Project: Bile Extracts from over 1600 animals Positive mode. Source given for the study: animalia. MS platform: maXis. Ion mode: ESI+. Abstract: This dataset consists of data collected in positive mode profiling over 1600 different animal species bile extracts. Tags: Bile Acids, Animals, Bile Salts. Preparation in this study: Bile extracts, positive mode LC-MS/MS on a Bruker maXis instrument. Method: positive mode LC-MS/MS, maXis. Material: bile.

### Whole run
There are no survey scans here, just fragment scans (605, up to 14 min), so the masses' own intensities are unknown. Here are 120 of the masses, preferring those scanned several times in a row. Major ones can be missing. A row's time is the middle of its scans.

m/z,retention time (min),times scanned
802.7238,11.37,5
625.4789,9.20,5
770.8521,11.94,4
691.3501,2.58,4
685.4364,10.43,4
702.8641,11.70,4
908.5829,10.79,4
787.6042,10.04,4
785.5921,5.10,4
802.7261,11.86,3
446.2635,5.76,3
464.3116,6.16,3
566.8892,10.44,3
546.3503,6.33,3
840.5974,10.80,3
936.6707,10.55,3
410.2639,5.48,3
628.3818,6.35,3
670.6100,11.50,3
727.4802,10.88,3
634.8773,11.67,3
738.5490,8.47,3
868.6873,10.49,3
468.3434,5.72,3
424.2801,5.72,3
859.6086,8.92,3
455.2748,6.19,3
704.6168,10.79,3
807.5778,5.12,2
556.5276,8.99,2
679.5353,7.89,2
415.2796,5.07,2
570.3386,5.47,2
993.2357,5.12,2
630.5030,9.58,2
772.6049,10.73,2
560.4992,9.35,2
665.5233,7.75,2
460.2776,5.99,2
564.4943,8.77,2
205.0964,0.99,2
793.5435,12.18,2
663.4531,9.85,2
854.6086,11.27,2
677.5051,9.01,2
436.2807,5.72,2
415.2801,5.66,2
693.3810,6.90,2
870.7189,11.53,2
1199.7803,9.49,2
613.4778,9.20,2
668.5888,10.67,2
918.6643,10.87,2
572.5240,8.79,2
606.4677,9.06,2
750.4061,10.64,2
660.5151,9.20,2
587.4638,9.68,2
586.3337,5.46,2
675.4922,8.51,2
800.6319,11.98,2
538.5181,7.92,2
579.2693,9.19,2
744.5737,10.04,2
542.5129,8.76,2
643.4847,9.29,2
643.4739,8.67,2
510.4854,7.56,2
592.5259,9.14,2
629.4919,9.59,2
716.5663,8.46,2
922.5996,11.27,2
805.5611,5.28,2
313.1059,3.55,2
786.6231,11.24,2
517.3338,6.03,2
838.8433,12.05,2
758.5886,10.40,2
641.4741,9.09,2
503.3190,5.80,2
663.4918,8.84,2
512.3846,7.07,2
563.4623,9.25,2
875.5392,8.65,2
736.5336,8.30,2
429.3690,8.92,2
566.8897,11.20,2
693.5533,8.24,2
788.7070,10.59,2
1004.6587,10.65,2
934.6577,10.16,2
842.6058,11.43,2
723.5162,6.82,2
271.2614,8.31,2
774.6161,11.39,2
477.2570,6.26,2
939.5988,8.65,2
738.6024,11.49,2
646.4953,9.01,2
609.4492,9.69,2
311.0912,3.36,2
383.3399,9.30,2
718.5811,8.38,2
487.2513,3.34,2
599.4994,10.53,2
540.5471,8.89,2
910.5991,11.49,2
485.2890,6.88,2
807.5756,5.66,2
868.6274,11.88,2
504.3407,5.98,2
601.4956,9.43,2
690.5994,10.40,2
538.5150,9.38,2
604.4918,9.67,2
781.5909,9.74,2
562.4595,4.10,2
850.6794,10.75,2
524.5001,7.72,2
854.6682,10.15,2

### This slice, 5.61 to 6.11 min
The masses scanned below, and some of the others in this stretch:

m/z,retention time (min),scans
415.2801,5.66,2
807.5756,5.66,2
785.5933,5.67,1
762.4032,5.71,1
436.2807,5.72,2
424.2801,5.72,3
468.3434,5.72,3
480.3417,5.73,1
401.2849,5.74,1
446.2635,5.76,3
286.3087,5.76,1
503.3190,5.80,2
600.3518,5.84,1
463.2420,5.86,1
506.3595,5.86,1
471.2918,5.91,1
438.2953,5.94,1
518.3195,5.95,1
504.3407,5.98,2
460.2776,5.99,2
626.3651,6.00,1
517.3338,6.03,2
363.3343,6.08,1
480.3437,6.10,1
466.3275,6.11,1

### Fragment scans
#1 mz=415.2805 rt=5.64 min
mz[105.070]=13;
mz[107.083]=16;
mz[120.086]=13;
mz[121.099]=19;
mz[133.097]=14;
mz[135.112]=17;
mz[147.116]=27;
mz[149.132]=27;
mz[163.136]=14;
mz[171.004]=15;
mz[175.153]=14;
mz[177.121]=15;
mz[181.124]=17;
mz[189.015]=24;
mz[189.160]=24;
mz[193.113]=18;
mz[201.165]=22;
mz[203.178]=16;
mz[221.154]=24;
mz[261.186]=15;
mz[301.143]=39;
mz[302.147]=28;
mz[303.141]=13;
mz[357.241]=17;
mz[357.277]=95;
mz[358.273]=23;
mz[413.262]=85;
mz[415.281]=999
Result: Ion formula probably C24H40NaO4+.

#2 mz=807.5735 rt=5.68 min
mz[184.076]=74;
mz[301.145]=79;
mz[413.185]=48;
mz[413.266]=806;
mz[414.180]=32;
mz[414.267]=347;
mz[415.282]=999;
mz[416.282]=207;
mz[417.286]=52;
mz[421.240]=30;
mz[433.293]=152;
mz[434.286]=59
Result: Composition C48H80NaO8+; not identified further.

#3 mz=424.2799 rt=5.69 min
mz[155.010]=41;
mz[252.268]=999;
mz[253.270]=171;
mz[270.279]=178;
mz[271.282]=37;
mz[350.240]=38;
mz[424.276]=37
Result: Ion C20H43NO6P+, likely [M+H]+ of C20H42NO6P; structure open. Likely class: Glycerophospholipids.
Fragment ions: 424.276 C20H43NO6P+ precursor; 270.279 C17H36NO+; 252.268 C17H34N+; 155.010 C3H8O5P+

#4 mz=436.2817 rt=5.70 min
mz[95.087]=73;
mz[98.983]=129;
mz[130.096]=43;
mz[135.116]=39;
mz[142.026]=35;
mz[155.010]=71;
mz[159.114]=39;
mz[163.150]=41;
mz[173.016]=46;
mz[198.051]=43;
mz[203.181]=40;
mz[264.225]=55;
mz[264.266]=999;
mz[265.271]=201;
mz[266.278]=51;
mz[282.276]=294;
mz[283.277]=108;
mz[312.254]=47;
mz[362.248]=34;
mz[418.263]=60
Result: Ion formula probably C21H43NO6P+.
Fragment ions: 312.254 C18H34NO3+; 282.276 C18H36NO+; 264.266 C18H34N+; 198.051 C5H13NO5P+; 155.010 C3H8O5P+; 98.983 H4O4P+; 95.087 C7H11+

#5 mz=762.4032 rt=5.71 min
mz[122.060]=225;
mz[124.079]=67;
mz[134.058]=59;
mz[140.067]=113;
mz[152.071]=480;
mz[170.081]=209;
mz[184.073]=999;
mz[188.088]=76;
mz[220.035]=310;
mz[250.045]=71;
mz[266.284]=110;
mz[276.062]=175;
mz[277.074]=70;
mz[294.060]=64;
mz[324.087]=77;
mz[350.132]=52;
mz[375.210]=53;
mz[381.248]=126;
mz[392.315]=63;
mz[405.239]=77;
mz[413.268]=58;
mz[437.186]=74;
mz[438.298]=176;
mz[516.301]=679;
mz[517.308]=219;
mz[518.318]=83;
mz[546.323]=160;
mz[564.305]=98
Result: Precursor loses C12H20O10 to 438.298. Fragments with one fitting formula: 152.071 C8H10NO2+.

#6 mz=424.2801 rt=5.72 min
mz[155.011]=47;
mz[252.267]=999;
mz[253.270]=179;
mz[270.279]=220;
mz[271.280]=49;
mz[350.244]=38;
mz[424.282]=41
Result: Ion C20H43NO6P+, likely [M+H]+ of C20H42NO6P; structure open. Likely class: Glycerophospholipids.
Fragment ions: 424.282 C20H43NO6P+ precursor; 270.279 C17H36NO+; 252.267 C17H34N+

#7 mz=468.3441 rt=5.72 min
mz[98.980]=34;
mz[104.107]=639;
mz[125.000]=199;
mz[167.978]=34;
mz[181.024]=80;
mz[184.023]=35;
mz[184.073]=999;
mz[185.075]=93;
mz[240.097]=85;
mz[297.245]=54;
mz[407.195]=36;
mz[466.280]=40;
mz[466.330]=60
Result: A weak lead: LPC O-15:0, C23H50NO6P, [M+H]+.
Fragment ions: 240.097 C8H19NO5P+; 184.073 C5H15NO4P+; 181.024 C5H10O5P+; 125.000 C2H6O4P+; 104.107 C5H14NO+

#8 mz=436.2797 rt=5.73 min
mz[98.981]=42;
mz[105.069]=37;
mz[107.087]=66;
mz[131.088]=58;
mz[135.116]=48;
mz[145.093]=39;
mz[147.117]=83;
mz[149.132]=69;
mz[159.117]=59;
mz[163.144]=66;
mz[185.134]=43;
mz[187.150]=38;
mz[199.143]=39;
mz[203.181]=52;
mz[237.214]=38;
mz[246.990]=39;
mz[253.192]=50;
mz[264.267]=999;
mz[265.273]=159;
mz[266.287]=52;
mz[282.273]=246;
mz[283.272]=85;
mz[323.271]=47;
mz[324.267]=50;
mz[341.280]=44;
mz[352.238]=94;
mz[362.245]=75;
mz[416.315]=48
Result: Ion formula probably C21H43NO6P+.
Fragment ions: 362.245 C18H37NO4P+ (C3H6O2 lost); 324.267 C16H39NO3P+; 323.271 C17H40O3P+; 264.267 C18H34N+; 159.117 C12H15+; 149.132 C11H17+; 147.117 C11H15+; 135.116 C10H15+; 107.087 C8H11+

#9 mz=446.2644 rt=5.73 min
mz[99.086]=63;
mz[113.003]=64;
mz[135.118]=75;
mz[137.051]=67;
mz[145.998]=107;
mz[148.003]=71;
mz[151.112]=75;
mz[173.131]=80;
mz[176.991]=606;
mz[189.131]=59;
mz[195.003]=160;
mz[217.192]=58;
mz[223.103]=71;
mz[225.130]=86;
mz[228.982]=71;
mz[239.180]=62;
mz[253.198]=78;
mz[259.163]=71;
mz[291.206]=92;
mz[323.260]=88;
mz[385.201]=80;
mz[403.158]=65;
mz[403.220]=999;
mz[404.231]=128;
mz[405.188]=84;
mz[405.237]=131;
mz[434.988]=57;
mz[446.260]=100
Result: Comes out with scan 3, and together they fit one molecule, C20H42NO6P, as [M+H]+ there and [M+Na]+ here. So this ion is probably C20H42NNaO6P+.
Fragment ions: 446.260 C20H42NNaO6P+ precursor; 403.220 C18H37NaO6P+ (C2H5N lost); 291.206 C15H32O3P+; 239.180 C18H23+; 176.991 C3H7NaO5P+; 173.131 C13H17+; 151.112 C10H15O+; 145.998 C2H6NNaO3P+

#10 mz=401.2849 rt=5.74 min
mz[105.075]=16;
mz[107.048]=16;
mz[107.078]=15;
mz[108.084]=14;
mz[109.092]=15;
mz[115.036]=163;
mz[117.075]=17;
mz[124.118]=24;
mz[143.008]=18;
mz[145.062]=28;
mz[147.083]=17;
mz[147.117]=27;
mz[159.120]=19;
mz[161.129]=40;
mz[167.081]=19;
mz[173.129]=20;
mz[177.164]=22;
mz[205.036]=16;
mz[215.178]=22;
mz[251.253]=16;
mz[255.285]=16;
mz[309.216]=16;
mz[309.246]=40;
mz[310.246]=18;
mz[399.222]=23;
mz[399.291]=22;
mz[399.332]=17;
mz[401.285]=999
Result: Fragments with one fitting formula: 147.117 C11H15+.

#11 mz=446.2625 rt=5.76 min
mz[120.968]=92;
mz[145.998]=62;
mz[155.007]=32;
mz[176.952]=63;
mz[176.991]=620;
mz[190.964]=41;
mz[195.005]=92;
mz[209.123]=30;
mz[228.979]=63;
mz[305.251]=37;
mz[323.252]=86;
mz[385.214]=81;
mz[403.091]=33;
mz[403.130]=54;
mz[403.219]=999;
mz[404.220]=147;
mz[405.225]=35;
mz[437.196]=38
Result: Elutes with scan 3, and together they fit one molecule, C20H42NO6P, as [M+H]+ there and [M+Na]+ here. A weak lead: LPE O-15:1, C20H42NO6P, [M+Na]+.
Fragment ions: 403.219 C18H37NaO6P+ (C2H5N lost); 323.252 C18H36NaO3+; 176.991 C3H7NaO5P+; 120.968 C2H2O4P+

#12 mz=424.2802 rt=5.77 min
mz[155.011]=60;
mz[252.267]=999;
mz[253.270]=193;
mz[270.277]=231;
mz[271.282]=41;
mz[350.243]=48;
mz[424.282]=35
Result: Appears at about the same time as scan 11, and the two masses fit one molecule, C20H42NO6P, as [M+Na]+ there and [M+H]+ here. So this ion is probably C20H43NO6P+.
Fragment ions: 424.282 C20H43NO6P+ precursor; 350.243 C17H37NO4P+ (C3H6O2 lost); 270.277 C17H36NO+; 252.267 C17H34N+; 155.011 C3H8O5P+

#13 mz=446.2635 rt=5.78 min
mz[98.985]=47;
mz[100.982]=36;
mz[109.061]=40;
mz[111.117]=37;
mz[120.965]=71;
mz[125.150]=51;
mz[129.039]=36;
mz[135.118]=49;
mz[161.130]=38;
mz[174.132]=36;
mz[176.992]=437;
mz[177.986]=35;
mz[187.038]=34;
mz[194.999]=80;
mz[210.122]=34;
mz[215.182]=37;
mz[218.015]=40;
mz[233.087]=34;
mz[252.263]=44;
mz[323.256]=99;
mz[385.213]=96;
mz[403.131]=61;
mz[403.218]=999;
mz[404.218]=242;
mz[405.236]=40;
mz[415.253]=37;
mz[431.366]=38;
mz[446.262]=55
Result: Comes out with scan 3, and together they fit one molecule, C20H42NO6P, as [M+H]+ there and [M+Na]+ here. So this ion is probably C20H42NNaO6P+.
Fragment ions: 446.262 C20H42NNaO6P+ precursor; 404.218 C17H36NNaO6P+ (C3H6 lost); 403.218 C18H37NaO6P+ (C2H5N lost); 385.213 C18H35NaO5P+ (C2H7NO lost); 323.256 C18H36NaO3+; 176.992 C3H7NaO5P+

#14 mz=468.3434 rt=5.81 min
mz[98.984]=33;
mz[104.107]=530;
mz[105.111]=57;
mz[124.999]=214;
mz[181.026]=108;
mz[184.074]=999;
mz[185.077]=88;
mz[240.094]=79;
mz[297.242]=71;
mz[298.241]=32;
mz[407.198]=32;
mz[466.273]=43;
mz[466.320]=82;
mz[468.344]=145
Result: Composition C23H51NO6P+; not identified further.

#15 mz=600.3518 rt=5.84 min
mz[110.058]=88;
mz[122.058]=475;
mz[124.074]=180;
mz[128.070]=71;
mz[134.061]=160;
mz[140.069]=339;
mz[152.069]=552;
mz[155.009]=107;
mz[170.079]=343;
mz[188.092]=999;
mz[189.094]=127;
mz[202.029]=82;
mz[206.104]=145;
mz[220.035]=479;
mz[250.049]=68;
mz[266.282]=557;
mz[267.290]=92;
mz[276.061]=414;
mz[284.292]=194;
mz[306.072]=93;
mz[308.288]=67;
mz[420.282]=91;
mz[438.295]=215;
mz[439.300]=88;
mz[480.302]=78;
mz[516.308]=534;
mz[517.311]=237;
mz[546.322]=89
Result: Tentative formulas, best first: C29H55NNaO8S+ 0.12.

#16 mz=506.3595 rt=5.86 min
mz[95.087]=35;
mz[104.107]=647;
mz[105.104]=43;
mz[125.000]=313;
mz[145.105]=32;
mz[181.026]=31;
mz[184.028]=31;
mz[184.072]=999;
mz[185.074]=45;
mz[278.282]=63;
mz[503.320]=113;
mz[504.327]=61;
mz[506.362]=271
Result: A weak lead: LPC O-18:2, C26H52NO6P, [M+H]+.
Fragment ions: 506.362 C26H53NO6P+ precursor; 278.282 C19H36N+; 184.072 C5H15NO4P+; 125.000 C2H6O4P+; 104.107 C5H14NO+

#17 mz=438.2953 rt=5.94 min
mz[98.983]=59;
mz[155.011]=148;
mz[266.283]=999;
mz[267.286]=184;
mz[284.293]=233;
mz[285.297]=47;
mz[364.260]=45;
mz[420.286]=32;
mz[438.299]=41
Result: LPE O-16:1, C21H44NO6P, [M+H]+ (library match).
Fragment ions: 438.299 C21H45NO6P+ precursor; 420.286 C21H43NO5P+ (H2O lost); 364.260 C18H39NO4P+ (C3H6O2 lost); 284.293 C18H38NO+; 266.283 C18H36N+; 98.983 H4O4P+

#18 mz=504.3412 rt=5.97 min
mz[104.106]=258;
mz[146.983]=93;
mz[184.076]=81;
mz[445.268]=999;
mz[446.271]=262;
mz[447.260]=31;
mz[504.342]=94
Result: A weak lead: LPC O-16:0, C24H52NO6P, [M+Na]+.
Fragment ions: 504.342 C24H52NNaO6P+ precursor; 445.268 C21H43NaO6P+ (C3H9N lost); 146.983 C4H4O4P+; 104.106 C5H14NO+

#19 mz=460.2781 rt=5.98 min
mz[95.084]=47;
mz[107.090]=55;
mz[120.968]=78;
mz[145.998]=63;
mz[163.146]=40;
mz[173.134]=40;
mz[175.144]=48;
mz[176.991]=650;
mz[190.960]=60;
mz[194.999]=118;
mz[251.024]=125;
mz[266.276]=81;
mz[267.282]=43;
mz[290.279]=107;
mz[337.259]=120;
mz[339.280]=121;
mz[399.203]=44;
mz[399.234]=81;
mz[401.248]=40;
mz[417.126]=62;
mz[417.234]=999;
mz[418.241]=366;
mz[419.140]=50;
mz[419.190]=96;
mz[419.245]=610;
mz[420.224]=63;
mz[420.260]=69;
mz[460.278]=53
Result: Appears at about the same time as scan 17, and the two masses fit one molecule, C21H44NO6P, as [M+H]+ there and [M+Na]+ here. Probably LPE O-16:1, C21H44NO6P, as [M+Na]+.
Fragment ions: 460.278 C21H44NNaO6P+ precursor; 417.234 C19H39NaO6P+ (C2H5N lost); 290.279 C18H37NNa+; 176.991 C3H7NaO5P+; 120.968 C2H2O4P+; 95.084 C7H11+

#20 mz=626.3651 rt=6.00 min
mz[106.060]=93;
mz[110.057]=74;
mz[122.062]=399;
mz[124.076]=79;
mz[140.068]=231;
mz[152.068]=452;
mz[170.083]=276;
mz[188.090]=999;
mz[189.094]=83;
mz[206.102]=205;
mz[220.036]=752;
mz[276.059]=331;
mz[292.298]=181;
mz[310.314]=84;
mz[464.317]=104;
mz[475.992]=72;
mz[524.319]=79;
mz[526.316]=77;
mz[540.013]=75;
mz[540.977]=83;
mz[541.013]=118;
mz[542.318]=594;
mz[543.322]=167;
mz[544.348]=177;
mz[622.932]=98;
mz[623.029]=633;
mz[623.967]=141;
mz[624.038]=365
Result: Precursor loses C6H10O5 to 464.317. Fragments with one fitting formula: 124.076 C7H10NO+.

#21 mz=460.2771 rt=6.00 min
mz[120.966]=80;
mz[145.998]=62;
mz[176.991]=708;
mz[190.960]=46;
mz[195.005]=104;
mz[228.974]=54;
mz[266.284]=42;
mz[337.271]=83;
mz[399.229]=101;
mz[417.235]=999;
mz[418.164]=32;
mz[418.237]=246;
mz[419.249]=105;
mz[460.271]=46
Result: Comes out with scan 17, and together they fit one molecule, C21H44NO6P, as [M+H]+ there and [M+Na]+ here. A weak lead: LPE O-16:1, C21H44NO6P, [M+Na]+.
Fragment ions: 419.249 C19H41NaO6P+ (C2H3N lost); 417.235 C19H39NaO6P+ (C2H5N lost); 399.229 C19H37NaO5P+ (C2H7NO lost); 337.271 C19H38NaO3+; 266.284 C18H36N+; 176.991 C3H7NaO5P+; 145.998 C2H6NNaO3P+

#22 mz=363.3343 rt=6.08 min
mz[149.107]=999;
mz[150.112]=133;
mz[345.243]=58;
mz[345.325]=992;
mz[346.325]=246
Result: Precursor loses H2O to 345.325. Tentative formulas, best first: C23H43N2O+ 0.91. Top candidate: [M+H]+ of C23H42N2O. If C23H43N2O+: peaks explained: 345.325 C23H41N2+, 149.107 C9H13N2+.

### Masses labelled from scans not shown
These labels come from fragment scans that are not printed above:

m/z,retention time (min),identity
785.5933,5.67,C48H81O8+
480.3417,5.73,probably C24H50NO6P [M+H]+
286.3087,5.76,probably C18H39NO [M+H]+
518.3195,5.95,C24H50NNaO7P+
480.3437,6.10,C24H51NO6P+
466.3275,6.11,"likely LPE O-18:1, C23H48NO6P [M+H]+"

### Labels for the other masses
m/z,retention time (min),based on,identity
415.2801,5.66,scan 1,tentatively C24H40NaO4+
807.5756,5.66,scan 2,C48H80NaO8+
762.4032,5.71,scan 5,unlabelled
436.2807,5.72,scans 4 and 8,tentatively C21H43NO6P+
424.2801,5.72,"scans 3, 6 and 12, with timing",probably [M+H]+ of the molecule that gives 446.2635 (tentatively LPE O-15:1)
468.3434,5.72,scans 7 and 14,"tentatively LPC O-15:0, C23H50NO6P [M+H]+"
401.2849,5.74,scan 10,unlabelled
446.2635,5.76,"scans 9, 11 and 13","tentatively LPE O-15:1, C20H42NO6P [M+Na]+"
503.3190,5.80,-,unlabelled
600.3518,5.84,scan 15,unlabelled
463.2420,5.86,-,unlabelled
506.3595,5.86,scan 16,"tentatively LPC O-18:2, C26H52NO6P [M+H]+"
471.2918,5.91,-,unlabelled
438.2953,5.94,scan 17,"putatively LPE O-16:1, C21H44NO6P [M+H]+"
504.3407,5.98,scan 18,"tentatively LPC O-16:0, C24H52NO6P [M+Na]+"
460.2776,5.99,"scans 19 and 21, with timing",probably [M+Na]+ of the molecule that gives 438.2953 (putatively LPE O-16:1)
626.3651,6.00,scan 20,unlabelled
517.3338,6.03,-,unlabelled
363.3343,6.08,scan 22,unlabelled

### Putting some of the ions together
- At 5.76 min, 2 masses probably come from one molecule, tentatively LPE O-15:1 (C20H42NO6P): 446.2635 [M+Na]+ and 424.2801 [M+H]+.
- At 5.94 min, 2 masses probably come from one molecule, putatively LPE O-16:1 (C21H44NO6P): 438.2953 [M+H]+ and 460.2776 [M+Na]+.